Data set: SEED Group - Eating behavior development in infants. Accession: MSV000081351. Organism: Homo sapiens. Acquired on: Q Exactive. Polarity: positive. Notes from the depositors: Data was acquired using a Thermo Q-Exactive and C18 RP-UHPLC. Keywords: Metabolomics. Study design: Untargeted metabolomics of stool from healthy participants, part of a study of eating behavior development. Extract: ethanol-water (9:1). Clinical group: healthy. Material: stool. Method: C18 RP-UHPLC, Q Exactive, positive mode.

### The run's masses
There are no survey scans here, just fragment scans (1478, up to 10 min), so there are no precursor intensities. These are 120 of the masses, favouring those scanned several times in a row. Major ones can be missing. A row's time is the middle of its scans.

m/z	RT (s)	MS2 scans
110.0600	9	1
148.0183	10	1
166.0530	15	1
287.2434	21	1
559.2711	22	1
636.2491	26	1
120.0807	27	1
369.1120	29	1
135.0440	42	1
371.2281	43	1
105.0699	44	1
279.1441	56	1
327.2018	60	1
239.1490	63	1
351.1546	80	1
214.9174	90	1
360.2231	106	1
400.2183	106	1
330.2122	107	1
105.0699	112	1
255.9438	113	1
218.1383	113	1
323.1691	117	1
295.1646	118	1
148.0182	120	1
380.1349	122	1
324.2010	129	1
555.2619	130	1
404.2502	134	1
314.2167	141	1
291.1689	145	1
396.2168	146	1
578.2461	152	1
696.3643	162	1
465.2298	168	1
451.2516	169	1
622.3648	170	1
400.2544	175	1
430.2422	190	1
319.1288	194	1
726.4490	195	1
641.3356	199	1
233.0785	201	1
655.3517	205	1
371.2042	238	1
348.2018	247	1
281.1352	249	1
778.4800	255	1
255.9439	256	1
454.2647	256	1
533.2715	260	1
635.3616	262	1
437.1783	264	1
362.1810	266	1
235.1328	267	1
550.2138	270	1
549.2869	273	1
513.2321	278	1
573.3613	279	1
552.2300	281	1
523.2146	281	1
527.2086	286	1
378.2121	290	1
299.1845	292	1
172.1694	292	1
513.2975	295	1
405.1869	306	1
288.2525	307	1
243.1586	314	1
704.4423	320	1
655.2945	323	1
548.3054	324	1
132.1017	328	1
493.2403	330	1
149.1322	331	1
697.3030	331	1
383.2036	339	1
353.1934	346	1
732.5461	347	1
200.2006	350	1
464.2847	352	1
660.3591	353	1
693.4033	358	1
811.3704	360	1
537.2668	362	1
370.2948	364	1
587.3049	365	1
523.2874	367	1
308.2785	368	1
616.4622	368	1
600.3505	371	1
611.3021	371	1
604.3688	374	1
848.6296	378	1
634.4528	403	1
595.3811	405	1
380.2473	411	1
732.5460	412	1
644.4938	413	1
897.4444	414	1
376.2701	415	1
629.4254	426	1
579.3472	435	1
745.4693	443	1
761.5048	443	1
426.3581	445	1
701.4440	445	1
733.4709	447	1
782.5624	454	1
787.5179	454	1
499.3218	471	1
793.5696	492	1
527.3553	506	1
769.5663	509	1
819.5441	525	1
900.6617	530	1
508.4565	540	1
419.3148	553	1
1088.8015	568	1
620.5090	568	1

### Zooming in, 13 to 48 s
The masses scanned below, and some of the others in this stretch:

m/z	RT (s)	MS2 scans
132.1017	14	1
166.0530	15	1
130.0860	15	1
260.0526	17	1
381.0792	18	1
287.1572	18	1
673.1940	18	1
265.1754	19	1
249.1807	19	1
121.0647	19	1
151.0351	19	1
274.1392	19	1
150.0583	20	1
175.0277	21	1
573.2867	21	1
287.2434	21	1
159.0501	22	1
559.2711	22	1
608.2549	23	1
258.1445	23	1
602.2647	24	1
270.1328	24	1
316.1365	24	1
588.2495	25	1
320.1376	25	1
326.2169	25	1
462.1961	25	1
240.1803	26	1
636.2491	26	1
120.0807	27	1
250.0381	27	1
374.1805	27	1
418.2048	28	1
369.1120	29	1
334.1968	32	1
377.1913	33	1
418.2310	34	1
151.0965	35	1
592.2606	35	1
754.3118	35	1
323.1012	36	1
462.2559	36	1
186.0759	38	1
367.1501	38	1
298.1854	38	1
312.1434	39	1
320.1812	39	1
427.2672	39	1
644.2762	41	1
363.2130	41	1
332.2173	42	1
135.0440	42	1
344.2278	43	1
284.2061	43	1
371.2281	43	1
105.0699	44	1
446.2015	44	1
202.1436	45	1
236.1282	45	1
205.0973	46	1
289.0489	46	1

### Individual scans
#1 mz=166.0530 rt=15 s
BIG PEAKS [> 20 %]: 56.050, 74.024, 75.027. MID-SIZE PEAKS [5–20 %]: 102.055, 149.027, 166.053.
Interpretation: Neutral formula C5H11NO3S ([M+H]+); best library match Methionine sulfoxide, SMILES CS(=O)CCC(N)C(=O)O. Regioisomers cannot be ruled out by MS2.
Assigned peaks:
- m/z 56.050 C3H6N+ loss of C2H6O3S
- m/z 74.024 C2H4NO2+ loss of C3H8OS
- m/z 102.055 C4H8NO2+ (*CCC(N)C(=O)O)
- m/z 149.027 C5H9O3S+ loss of NH3
- m/z 166.053 C5H12NO3S+ (precursor)

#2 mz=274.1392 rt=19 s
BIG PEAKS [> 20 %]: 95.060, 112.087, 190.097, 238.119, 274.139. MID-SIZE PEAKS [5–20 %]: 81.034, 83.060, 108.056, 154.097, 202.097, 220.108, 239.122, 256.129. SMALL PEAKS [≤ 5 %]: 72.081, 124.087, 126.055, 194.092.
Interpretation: C11H20N3O5+; most likely C11H19N3O5 as [M+H]+. No structure assigned. Confidence 0.99.
Assigned peaks:
- m/z 81.034 C5H5O+ loss of C6H15N3O4
- m/z 83.060 C4H7N2+ loss of C7H13NO5
- m/z 95.060 C5H7N2+ loss of C6H13NO5
- m/z 108.056 C5H6N3+ loss of C6H14O5
- m/z 112.087 C5H10N3+ loss of C6H10O5
- m/z 124.087 C6H10N3+ loss of C5H10O5
- m/z 126.055 C6H8NO2+ loss of C5H12N2O3
- m/z 154.097 C7H12N3O+ loss of C4H8O4
- m/z 190.097 C10H12N3O+
- m/z 202.097 C11H12N3O+
- m/z 220.108 C11H14N3O2+ loss of 3 H2O
- m/z 238.119 C11H16N3O3+ loss of 2 H2O
- m/z 256.129 C11H18N3O4+ loss of H2O
- m/z 274.139 C11H20N3O5+ (precursor)
Possible structures for C11H19N3O5 [M+H]+ (probability):
- O=CC(NCCc1c[nH]cn1)C(O)C(O)C(O)CO (in silico): 8%
- O=C(CNCCc1cnc[nH]1)C(O)C(O)C(O)CO (in silico): 5%
- other: 87%

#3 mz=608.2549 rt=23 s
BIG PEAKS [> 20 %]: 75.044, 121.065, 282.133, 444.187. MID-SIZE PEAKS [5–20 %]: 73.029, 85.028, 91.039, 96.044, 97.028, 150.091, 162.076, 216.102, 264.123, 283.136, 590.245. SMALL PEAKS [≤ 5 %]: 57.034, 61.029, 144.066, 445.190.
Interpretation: Composition C26H42NO15+; not identified further. Confidence 0.97. Class: Organooxygen compounds.
Assigned peaks:
- m/z 57.034 C3H5O+
- m/z 61.029 C2H5O2+
- m/z 73.029 C3H5O2+
- m/z 75.044 C3H7O2+
- m/z 85.028 C4H5O2+
- m/z 91.039 C3H7O3+
- m/z 96.044 C5H6NO+
- m/z 97.028 C5H5O2+
- m/z 121.065 C8H9O+
- m/z 144.066 C6H10NO3+
- m/z 150.091 C9H12NO+
- m/z 162.076 C6H12NO4+
- m/z 216.102 C13H14NO2+
- m/z 264.123 C14H18NO4+
- m/z 282.133 C14H20NO5+
- m/z 444.187 C20H30NO10+ loss of C6H12O5
- m/z 590.245 C26H40NO14+ loss of H2O

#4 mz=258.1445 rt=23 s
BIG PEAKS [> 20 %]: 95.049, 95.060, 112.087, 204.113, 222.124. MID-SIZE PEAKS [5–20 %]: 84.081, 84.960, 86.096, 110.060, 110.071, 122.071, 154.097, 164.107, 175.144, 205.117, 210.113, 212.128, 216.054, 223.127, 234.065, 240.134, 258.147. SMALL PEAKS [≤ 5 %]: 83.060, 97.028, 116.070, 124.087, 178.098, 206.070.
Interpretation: C11H20N3O4+; most likely C11H19N3O4 as [M+H]+. No structure assigned. Confidence 0.92.
Assigned peaks:
- m/z 84.081 C5H10N+ loss of C6H10N2O4
- m/z 86.096 C5H12N+ loss of C6H8N2O4
- m/z 95.049 C6H7O+ loss of C5H13N3O3
- m/z 95.060 C5H7N2+ loss of C6H13NO4
- m/z 110.060 C6H8NO+ loss of C5H12N2O3
- m/z 110.071 C5H8N3+ loss of C6H12O4
- m/z 112.087 C5H10N3+ loss of C6H10O4
- m/z 122.071 C6H8N3+ loss of C5H12O4
- m/z 124.087 C6H10N3+ loss of C5H10O4
- m/z 154.097 C7H12N3O+ loss of C4H8O3
- m/z 164.107 C10H14NO+ loss of CH6N2O3
- m/z 175.144 C8H19N2O2+ loss of C3HNO2
- m/z 178.098 C9H12N3O+
- m/z 204.113 C11H14N3O+ loss of 3 H2O
- m/z 222.124 C11H16N3O2+ loss of 2 H2O
- m/z 240.134 C11H18N3O3+ loss of H2O
- m/z 258.147 C11H20N3O4+ (precursor)

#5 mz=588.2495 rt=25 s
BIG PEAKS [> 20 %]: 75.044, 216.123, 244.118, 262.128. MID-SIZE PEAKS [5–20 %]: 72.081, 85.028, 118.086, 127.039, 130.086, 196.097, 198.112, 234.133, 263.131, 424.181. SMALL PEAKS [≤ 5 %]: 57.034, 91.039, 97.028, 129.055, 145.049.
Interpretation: C23H42NO16+; most likely C23H41NO16 as [M+H]+. No structure assigned. Confidence 0.96.
Assigned peaks:
- m/z 57.034 C3H5O+
- m/z 72.081 C4H10N+
- m/z 75.044 C3H7O2+
- m/z 85.028 C4H5O2+
- m/z 97.028 C5H5O2+
- m/z 118.086 C5H12NO2+
- m/z 127.039 C6H7O3+
- m/z 130.086 C6H12NO2+
- m/z 145.049 C6H9O4+
- m/z 196.097 C10H14NO3+
- m/z 198.112 C10H16NO3+
- m/z 216.123 C10H18NO4+
- m/z 234.133 C10H20NO5+
- m/z 244.118 C11H18NO5+
- m/z 262.128 C11H20NO6+
- m/z 424.181 C17H30NO11+ loss of C6H12O5

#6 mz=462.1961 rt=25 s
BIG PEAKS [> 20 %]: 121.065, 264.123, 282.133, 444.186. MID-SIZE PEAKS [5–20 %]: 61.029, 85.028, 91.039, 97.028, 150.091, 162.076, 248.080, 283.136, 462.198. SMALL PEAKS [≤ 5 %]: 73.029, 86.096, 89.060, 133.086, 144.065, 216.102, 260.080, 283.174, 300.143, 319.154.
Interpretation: Composition C20H32NO11+; not identified further. Confidence 1.00.
Assigned peaks:
- m/z 61.029 C2H5O2+
- m/z 73.029 C3H5O2+
- m/z 85.028 C4H5O2+
- m/z 86.096 C5H12N+
- m/z 89.060 C4H9O2+
- m/z 91.039 C3H7O3+
- m/z 97.028 C5H5O2+
- m/z 121.065 C8H9O+
- m/z 144.065 C6H10NO3+
- m/z 150.091 C9H12NO+
- m/z 162.076 C6H12NO4+
- m/z 216.102 C13H14NO2+
- m/z 264.123 C14H18NO4+ loss of C6H14O7
- m/z 282.133 C14H20NO5+ loss of C6H12O6
- m/z 319.154 C18H23O5+
- m/z 444.186 C20H30NO10+ loss of H2O
- m/z 462.198 C20H32NO11+ (precursor)

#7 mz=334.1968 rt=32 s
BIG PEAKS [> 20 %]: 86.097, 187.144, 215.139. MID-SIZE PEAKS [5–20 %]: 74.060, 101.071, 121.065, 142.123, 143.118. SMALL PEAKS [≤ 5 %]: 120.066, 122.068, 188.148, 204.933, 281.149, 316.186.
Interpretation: C14H28N3O6+; most likely C14H27N3O6 as [M+H]+. No structure assigned. Confidence 0.99. Class: Polypeptides.
Assigned peaks:
- m/z 74.060 C3H8NO+
- m/z 86.097 C5H12N+
- m/z 101.071 C4H9N2O+
- m/z 121.065 C8H9O+
- m/z 142.123 C8H16NO+ loss of C6H12N2O5
- m/z 143.118 C7H15N2O+ loss of C7H13NO5
- m/z 187.144 C9H19N2O2+ loss of C5H9NO4
- m/z 215.139 C10H19N2O3+ loss of C4H9NO3
- m/z 316.186 C14H26N3O5+ loss of H2O
Possible structures for C14H27N3O6 [M+H]+ (probability):
- Thr-Leu-Thr, CC(C)CC(NC(=O)C(N)C(C)O)C(=O)NC(C(=O)O)C(C)O: 19%
- Thr-Ile-Thr, CCC(C)C(NC(=O)C(N)C(C)O)C(=O)NC(C(=O)O)C(C)O: 11%
- other: 70%

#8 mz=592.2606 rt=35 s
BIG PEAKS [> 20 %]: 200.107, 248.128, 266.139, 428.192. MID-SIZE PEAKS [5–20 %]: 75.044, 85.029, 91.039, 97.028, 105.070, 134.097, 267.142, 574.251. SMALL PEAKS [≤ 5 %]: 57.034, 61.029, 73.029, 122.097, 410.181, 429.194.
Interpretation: C26H42NO14+; most likely C26H41NO14 as [M+H]+. No structure assigned. Confidence 0.99.
Assigned peaks:
- m/z 57.034 C3H5O+
- m/z 61.029 C2H5O2+
- m/z 73.029 C3H5O2+
- m/z 75.044 C3H7O2+
- m/z 85.029 C4H5O2+
- m/z 91.039 C3H7O3+
- m/z 97.028 C5H5O2+
- m/z 105.070 C8H9+
- m/z 134.097 C9H12N+
- m/z 200.107 C13H14NO+
- m/z 248.128 C14H18NO3+
- m/z 266.139 C14H20NO4+
- m/z 428.192 C20H30NO9+ loss of C6H12O5
- m/z 574.251 C26H40NO13+ loss of H2O

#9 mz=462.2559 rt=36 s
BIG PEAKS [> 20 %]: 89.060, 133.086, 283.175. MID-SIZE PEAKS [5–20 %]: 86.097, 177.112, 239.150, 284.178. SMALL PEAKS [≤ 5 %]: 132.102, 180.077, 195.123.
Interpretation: C18H40NO12+; most likely C18H36O12 as [M+NH4]+. No structure assigned. Confidence 0.98.
Assigned peaks:
- m/z 89.060 C4H9O2+
- m/z 177.112 C8H17O4+
- m/z 195.123 C8H19O5+
- m/z 239.150 C10H23O6+
- m/z 283.175 C12H27O7+ loss of C6H13NO5
Possible structures for C18H36O12 [M+NH4]+ (probability):
- OCCOCCOCCOCCOCCOCCOC1OC(CO)C(O)C(O)C1O (in silico): 20%
- other: 80%

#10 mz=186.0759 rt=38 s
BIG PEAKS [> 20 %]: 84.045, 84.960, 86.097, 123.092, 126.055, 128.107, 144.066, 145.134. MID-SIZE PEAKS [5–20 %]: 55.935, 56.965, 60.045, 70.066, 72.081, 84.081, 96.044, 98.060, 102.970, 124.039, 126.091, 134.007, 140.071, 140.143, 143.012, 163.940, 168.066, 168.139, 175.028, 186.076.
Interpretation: Composition C8H12NO4+; not identified further. Confidence 1.00.
Assigned peaks:
- m/z 60.045 C2H6NO+ loss of C6H6O3
- m/z 70.066 C4H8N+ loss of C4H4O4
- m/z 72.081 C4H10N+ loss of C4H2O4
- m/z 84.045 C4H6NO+ loss of C4H6O3
- m/z 84.081 C5H10N+ loss of C3H2O4
- m/z 86.097 C5H12N+ loss of C3O4
- m/z 96.044 C5H6NO+ loss of C3H6O3
- m/z 98.060 C5H8NO+ loss of C3H4O3
- m/z 124.039 C6H6NO2+ loss of C2H6O2
- m/z 126.055 C6H8NO2+ loss of C2H4O2
- m/z 140.071 C7H10NO2+ loss of CH2O2
- m/z 144.066 C6H10NO3+ loss of C2H2O
- m/z 168.066 C8H10NO3+ loss of H2O
- m/z 186.076 C8H12NO4+ (precursor)
Possible structures for C8H13NO5 [M+H-H2O]+ (probability):
- CC(=O)NC1C2OCC(O2)C(O)C1O: 16%
- other: 84%

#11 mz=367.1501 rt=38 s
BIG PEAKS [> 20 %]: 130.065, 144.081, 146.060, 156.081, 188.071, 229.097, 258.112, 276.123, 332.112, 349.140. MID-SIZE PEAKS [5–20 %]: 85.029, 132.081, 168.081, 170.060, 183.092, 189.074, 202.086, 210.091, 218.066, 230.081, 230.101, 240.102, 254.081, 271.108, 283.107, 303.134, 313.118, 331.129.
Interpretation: Level 3: C17H22N2O7 | [M+H]+ | 1-beta-D-Glucopyranosyl-L-tryptophan or isomer | NC(Cc1cn(C2OC(CO)C(O)C(O)C2O)c2ccccc12)C(=O)O.
Assigned peaks:
- m/z 85.029 C4H5O2+
- m/z 130.065 C9H8N+
- m/z 132.081 C9H10N+
- m/z 144.081 C10H10N+
- m/z 146.060 C9H8NO+
- m/z 156.081 C11H10N+
- m/z 168.081 C12H10N+ loss of C5H13NO7
- m/z 170.060 C11H8NO+ loss of C6H15NO6
- m/z 183.092 C12H11N2+ loss of C5H12O7
- m/z 188.071 C11H10NO2+ loss of C6H13NO5
- m/z 202.086 C12H12NO2+ loss of C5H11NO5
- m/z 210.091 C14H12NO+
- m/z 218.066 C8H12NO6+ loss of C9H11NO
- m/z 229.097 C13H13N2O2+ loss of C4H10O5
- m/z 230.081 C13H12NO3+ loss of C4H11NO4
- m/z 240.102 C15H14NO2+
- m/z 258.112 C15H16NO3+ loss of C2H7NO4
- m/z 276.123 C15H18NO4+ loss of C2H5NO3
- m/z 303.134 C16H19N2O4+ loss of CH2O2 + H2O
- m/z 332.112 C17H18NO6+ loss of H2O + NH3

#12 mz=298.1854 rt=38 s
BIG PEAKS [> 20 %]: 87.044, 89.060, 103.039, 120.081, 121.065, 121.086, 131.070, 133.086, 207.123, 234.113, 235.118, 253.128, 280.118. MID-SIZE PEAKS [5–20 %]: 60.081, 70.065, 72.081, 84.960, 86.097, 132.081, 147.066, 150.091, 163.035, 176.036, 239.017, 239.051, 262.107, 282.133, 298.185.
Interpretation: Composition C12H28NO7+; not identified further. Confidence 1.00.
Assigned peaks:
- m/z 87.044 C4H7O2+
- m/z 89.060 C4H9O2+
- m/z 103.039 C4H7O3+
- m/z 121.065 C8H9O+
- m/z 121.086 C5H13O3+ loss of C7H15NO4
- m/z 131.070 C6H11O3+
- m/z 147.066 C6H11O4+
- m/z 150.091 C9H12NO+
- m/z 207.123 C9H19O5+ loss of C3H9NO2
- m/z 235.118 C10H19O6+
- m/z 253.128 C10H21O7+ loss of C2H7N
- m/z 298.185 C12H28NO7+ (precursor)

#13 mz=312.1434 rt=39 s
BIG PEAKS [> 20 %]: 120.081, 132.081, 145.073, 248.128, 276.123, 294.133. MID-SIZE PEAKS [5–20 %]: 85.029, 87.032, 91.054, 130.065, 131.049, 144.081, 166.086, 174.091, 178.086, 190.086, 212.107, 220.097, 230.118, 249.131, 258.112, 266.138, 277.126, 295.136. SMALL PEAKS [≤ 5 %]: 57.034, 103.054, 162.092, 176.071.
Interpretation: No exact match. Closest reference: a known compound, O=CC(NC(Cc1ccccc1)C(=O)O)C(O)C(O)C(O)CO ([M+H]+ 328.1391), shifted by -15.9949 (-O). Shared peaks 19, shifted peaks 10. Formula C15H21NO6, [M+H]+. The scaffold is a hypothesis.
Assigned peaks:
- m/z 85.029 C4H5O2+
- m/z 91.054 C7H7+
- m/z 103.054 C8H7+
- m/z 120.081 C8H10N+ loss of C7H12O6
- m/z 130.065 C9H8N+ loss of C6H14O6
- m/z 131.049 C9H7O+ loss of C6H15NO5
- m/z 132.081 C9H10N+ loss of C6H12O6
- m/z 144.081 C10H10N+ loss of C5H12O6
- m/z 162.092 C10H12NO+ loss of C5H10O5
- m/z 166.086 C9H12NO2+ loss of C6H10O4
- m/z 174.091 C11H12NO+ loss of C4H10O5
- m/z 178.086 C10H12NO2+ loss of C5H10O4
- m/z 212.107 C14H14NO+
- m/z 220.097 C12H14NO3+ loss of C3H8O3
- m/z 230.118 C14H16NO2+
- m/z 248.128 C14H18NO3+ loss of CH2O2 + H2O
- m/z 258.112 C15H16NO3+ loss of 3 H2O
- m/z 266.138 C14H20NO4+ loss of CH2O2
- m/z 276.123 C15H18NO4+ loss of 2 H2O
- m/z 294.133 C15H20NO5+ loss of H2O

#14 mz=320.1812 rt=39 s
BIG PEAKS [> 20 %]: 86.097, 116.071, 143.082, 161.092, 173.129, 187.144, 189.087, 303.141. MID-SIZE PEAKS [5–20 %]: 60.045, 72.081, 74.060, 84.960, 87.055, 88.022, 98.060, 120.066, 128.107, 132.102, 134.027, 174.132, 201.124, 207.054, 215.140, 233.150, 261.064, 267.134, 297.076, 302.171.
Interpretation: C13H26N3O6+; most likely C13H25N3O6 as [M+H]+. No structure assigned. Confidence 0.99.
Assigned peaks:
- m/z 60.045 C2H6NO+
- m/z 72.081 C4H10N+
- m/z 74.060 C3H8NO+
- m/z 86.097 C5H12N+
- m/z 87.055 C3H7N2O+
- m/z 98.060 C5H8NO+
- m/z 116.071 C5H10NO2+
- m/z 120.066 C4H10NO3+
- m/z 128.107 C7H14NO+ loss of C6H12N2O5
- m/z 132.102 C6H14NO2+ loss of C7H12N2O4
- m/z 143.082 C6H11N2O2+ loss of C7H15NO4
- m/z 161.092 C6H13N2O3+ loss of C7H13NO3
- m/z 173.129 C8H17N2O2+ loss of C5H9NO4
- m/z 187.144 C9H19N2O2+ loss of C4H7NO4
- m/z 189.087 C7H13N2O4+ loss of C6H13NO2
- m/z 201.124 C9H17N2O3+ loss of C4H9NO3
- m/z 215.140 C10H19N2O3+ loss of C3H7NO3
- m/z 233.150 C10H21N2O4+ loss of C3H5NO2
- m/z 267.134 C13H19N2O4+ loss of 2 H2O + NH3
- m/z 302.171 C13H24N3O5+ loss of H2O
Possible structures for C13H25N3O6 [M+H]+ (probability):
- Ser-Thr-Leu, CC(C)CC(NC(=O)C(NC(=O)C(N)CO)C(C)O)C(=O)O: 7%
- Ser-Thr-Ile, CCC(C)C(NC(=O)C(NC(=O)C(N)CO)C(C)O)C(=O)O: 6%
- other: 87%

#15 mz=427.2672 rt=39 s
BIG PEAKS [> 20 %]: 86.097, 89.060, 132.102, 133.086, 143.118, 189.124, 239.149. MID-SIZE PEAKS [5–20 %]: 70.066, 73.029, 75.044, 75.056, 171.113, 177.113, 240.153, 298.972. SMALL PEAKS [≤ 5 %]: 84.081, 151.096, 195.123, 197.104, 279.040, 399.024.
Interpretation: By mass alone: 143.118 C7H15N2O+, 132.102 C6H14NO2+, 89.060 C4H9O2+, 86.097 C5H12N+, 75.056 C2H7N2O+, 75.044 C3H7O2+, 73.029 C3H5O2+, 70.066 C4H8N+. Possible markers: 89.060 (polyethylene glycol unit), 86.097 (leucine or isoleucine immonium). Formula: undetermined. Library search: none.

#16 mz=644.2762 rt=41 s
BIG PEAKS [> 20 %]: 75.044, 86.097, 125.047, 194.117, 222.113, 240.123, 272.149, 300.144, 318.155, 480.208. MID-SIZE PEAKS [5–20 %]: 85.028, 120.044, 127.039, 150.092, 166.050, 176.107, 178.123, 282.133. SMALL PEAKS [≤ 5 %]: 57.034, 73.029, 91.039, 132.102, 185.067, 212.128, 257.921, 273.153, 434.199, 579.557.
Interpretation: Formula candidates: C26H46NO17+ 0.86. If C26H46NO17+: fragments: 480.208 C20H34NO12+, 318.155 C14H24NO7+, 300.144 C14H22NO6+, 282.133 C14H20NO5+, 272.149 C13H22NO5+, 240.123 C12H18NO4+, 222.113 C12H16NO3+, 194.117 C11H16NO2+, 178.123 C11H16NO+, 176.107 C11H14NO+, 166.050 C8H8NO3+, 150.092 C9H12NO+, 127.039 C6H7O3+, 91.039 C3H7O3+, 85.028 C4H5O2+, 75.044 C3H7O2+. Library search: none.

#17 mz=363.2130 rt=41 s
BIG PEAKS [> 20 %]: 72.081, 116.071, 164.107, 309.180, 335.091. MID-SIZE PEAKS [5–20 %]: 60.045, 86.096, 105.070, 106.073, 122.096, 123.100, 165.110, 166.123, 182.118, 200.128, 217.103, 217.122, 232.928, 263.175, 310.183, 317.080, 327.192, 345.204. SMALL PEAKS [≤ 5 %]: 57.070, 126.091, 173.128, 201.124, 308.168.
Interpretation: C16H31N2O7+; most likely C16H30N2O7 as [M+H]+. No structure assigned. Confidence 0.91.
Assigned peaks:
- m/z 57.070 C4H9+
- m/z 60.045 C2H6NO+
- m/z 72.081 C4H10N+
- m/z 86.096 C5H12N+
- m/z 105.070 C8H9+
- m/z 116.071 C5H10NO2+
- m/z 122.096 C8H12N+
- m/z 126.091 C7H12NO+
- m/z 164.107 C10H14NO+
- m/z 166.123 C10H16NO+ loss of C6H15NO6
- m/z 173.128 C8H17N2O2+ loss of C8H14O5
- m/z 182.118 C10H16NO2+ loss of C6H15NO5
- m/z 200.128 C10H18NO3+ loss of C6H13NO4
- m/z 217.122 C14H17O2+
- m/z 263.175 C15H23N2O2+
- m/z 309.180 C16H25N2O4+ loss of 3 H2O
- m/z 327.192 C16H27N2O5+ loss of 2 H2O
Possible structures for C16H30N2O7 [M+H]+ (probability):
- CC(C)C(NC(=O)C(NCC1(O)OCCC(O)C1O)C(C)C)C(=O)O (in silico): 11%
- CC(C)C(NC(=O)C(NCC(=O)C(O)C(O)C(C)O)C(C)C)C(=O)O (in silico): 3%
- other: 86%

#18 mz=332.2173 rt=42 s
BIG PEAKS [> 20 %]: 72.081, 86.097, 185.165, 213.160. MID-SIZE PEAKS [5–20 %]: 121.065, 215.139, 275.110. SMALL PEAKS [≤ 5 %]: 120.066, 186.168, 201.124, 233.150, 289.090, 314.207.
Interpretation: C15H30N3O5+; most likely C15H29N3O5 as [M+H]+. No structure assigned. Confidence 0.99.
Assigned peaks:
- m/z 72.081 C4H10N+
- m/z 86.097 C5H12N+
- m/z 120.066 C4H10NO3+
- m/z 121.065 C8H9O+
- m/z 185.165 C10H21N2O+ loss of C5H9NO4
- m/z 213.160 C11H21N2O2+ loss of C4H9NO3
- m/z 215.139 C10H19N2O3+ loss of C5H11NO2
- m/z 314.207 C15H28N3O4+ loss of H2O
Possible structures for C15H29N3O5 [M+H]+ (probability):
- Leu-Val-Thr, CC(C)CC(N)C(=O)NC(C(=O)NC(C(=O)O)C(C)O)C(C)C: 9%
- Ile-Val-Thr, CCC(C)C(N)C(=O)NC(C(=O)NC(C(=O)O)C(C)O)C(C)C: 3%
- other: 88%

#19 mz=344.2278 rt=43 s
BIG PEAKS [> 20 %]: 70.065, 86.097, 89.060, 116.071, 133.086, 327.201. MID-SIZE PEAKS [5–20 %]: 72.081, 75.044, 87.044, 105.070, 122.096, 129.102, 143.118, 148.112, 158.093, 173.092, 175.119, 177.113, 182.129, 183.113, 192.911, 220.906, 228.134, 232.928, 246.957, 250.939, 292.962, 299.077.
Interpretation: Composition C14H34NO8+; not identified further. Confidence 1.00.
Assigned peaks:
- m/z 75.044 C3H7O2+
- m/z 87.044 C4H7O2+
- m/z 89.060 C4H9O2+
- m/z 105.070 C8H9+
- m/z 177.113 C8H17O4+
- m/z 327.201 C14H31O8+ loss of NH3

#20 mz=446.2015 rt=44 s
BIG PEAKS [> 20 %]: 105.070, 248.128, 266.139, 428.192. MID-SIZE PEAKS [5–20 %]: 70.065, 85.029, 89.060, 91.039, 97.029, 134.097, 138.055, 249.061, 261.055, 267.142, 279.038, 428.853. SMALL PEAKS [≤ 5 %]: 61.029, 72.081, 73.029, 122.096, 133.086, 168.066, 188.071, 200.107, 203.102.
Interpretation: Composition C20H32NO10+; not identified further. Confidence 1.00.
Assigned peaks:
- m/z 61.029 C2H5O2+
- m/z 70.065 C4H8N+
- m/z 72.081 C4H10N+
- m/z 85.029 C4H5O2+
- m/z 89.060 C4H9O2+
- m/z 91.039 C3H7O3+
- m/z 97.029 C5H5O2+
- m/z 105.070 C8H9+
- m/z 122.096 C8H12N+
- m/z 134.097 C9H12N+
- m/z 138.055 C7H8NO2+
- m/z 200.107 C13H14NO+
- m/z 248.128 C14H18NO3+ loss of C6H14O7
- m/z 249.061 C9H13O8+ loss of C11H19NO2
- m/z 266.139 C14H20NO4+ loss of C6H12O6
- m/z 428.192 C20H30NO9+ loss of H2O

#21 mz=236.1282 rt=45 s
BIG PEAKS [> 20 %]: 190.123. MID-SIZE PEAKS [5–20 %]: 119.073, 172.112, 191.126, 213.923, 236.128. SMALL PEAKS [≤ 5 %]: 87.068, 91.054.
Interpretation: C13H18NO3+; most likely C13H17NO3 as [M+H]+. No structure assigned. Confidence 0.98.
Assigned peaks:
- m/z 119.073 C8H9N+•
- m/z 172.112 C12H14N+ loss of CH2O2 + H2O
- m/z 190.123 C12H16NO+ loss of CH2O2
- m/z 236.128 C13H18NO3+ (precursor)
Possible structures for C13H17NO3 [M+H]+ (probability):
- CC(=O)C(C)NC(Cc1ccccc1)C(=O)O (in silico): 19%
- other: 81%

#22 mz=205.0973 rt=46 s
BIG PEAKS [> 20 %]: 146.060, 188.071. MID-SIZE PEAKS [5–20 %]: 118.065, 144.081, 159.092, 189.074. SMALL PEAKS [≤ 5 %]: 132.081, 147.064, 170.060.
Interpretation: C11H12N2O2, seen as [M+H]+. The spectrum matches Tryptophan, c1[nH]c2ccccc2c1CC(N)C(=O)O (MSI level 2). Ambiguous: O=C(O)CNCc1c[nH]c2ccccc12 fits too.
Assigned peaks:
- m/z 118.065 C8H8N+ loss of C3H5NO2
- m/z 132.081 C9H10N+ loss of C2H3NO2
- m/z 144.081 C10H10N+ loss of CH3NO2
- m/z 146.060 C9H8NO+ loss of C2H5NO
- m/z 159.092 C10H11N2+ loss of CH2O2
- m/z 170.060 C11H8NO+ loss of H2O + NH3
- m/z 188.071 C11H10NO2+ loss of NH3

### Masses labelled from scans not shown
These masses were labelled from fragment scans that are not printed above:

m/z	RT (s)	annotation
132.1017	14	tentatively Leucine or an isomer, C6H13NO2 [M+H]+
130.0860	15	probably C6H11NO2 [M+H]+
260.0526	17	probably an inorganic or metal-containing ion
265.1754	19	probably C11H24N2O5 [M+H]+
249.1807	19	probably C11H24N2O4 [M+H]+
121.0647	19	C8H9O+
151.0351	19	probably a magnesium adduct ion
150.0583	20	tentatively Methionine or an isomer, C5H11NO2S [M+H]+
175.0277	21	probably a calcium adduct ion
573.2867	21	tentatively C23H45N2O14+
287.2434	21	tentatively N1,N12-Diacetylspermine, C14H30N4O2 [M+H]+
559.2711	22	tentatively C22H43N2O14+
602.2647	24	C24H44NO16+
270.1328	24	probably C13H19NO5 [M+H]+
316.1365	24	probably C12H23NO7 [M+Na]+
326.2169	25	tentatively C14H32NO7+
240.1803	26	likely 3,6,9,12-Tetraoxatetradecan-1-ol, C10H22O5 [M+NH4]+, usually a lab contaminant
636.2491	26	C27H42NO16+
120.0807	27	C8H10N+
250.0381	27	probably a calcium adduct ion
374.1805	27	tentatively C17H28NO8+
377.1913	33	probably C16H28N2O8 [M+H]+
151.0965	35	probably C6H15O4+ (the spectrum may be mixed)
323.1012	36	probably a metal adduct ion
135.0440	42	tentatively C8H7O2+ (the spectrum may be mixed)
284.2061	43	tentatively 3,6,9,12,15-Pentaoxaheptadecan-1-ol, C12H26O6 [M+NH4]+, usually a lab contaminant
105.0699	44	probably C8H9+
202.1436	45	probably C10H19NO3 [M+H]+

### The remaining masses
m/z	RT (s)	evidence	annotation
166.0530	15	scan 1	putatively Methionine sulfoxide, C5H11NO3S [M+H]+
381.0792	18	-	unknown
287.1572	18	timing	probably [M+Na]+ of the molecule that gives 265.1754 (C11H24N2O5)
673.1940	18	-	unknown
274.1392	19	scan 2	probably C11H19N3O5 [M+H]+
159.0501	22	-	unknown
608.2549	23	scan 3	C26H42NO15+
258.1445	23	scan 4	probably C11H19N3O4 [M+H]+
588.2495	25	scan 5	probably C23H41NO16 [M+H]+
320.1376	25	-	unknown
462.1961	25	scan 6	C20H32NO11+
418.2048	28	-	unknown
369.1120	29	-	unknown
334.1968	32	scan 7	probably C14H27N3O6 [M+H]+
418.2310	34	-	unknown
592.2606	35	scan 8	probably C26H41NO14 [M+H]+
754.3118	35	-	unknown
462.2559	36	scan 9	probably C18H36O12 [M+NH4]+
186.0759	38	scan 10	C8H12NO4+
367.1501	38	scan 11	tentatively 1-beta-D-Glucopyranosyl-L-tryptophan or an isomer, C17H22N2O7 [M+H]+
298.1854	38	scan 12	C12H28NO7+
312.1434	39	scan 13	probably C15H21NO6 [M+H]+
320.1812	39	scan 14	probably C13H25N3O6 [M+H]+
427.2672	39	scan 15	unknown
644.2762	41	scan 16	unknown
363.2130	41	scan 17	probably C16H30N2O7 [M+H]+
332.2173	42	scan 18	probably C15H29N3O5 [M+H]+
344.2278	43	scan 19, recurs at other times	C14H34NO8+ (perhaps background, or a peak's tail)
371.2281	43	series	probably an ethoxylated polymer, one of a series 44.026 Da apart in neutral mass
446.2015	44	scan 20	C20H32NO10+
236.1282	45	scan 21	probably C13H17NO3 [M+H]+
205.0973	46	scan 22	putatively Tryptophan or an isomer, C11H12N2O2 [M+H]+
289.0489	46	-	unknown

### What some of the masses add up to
- At 19 s, 2 masses probably come from one molecule, C11H24N2O5: 265.1754 [M+H]+ and 287.1572 [M+Na]+.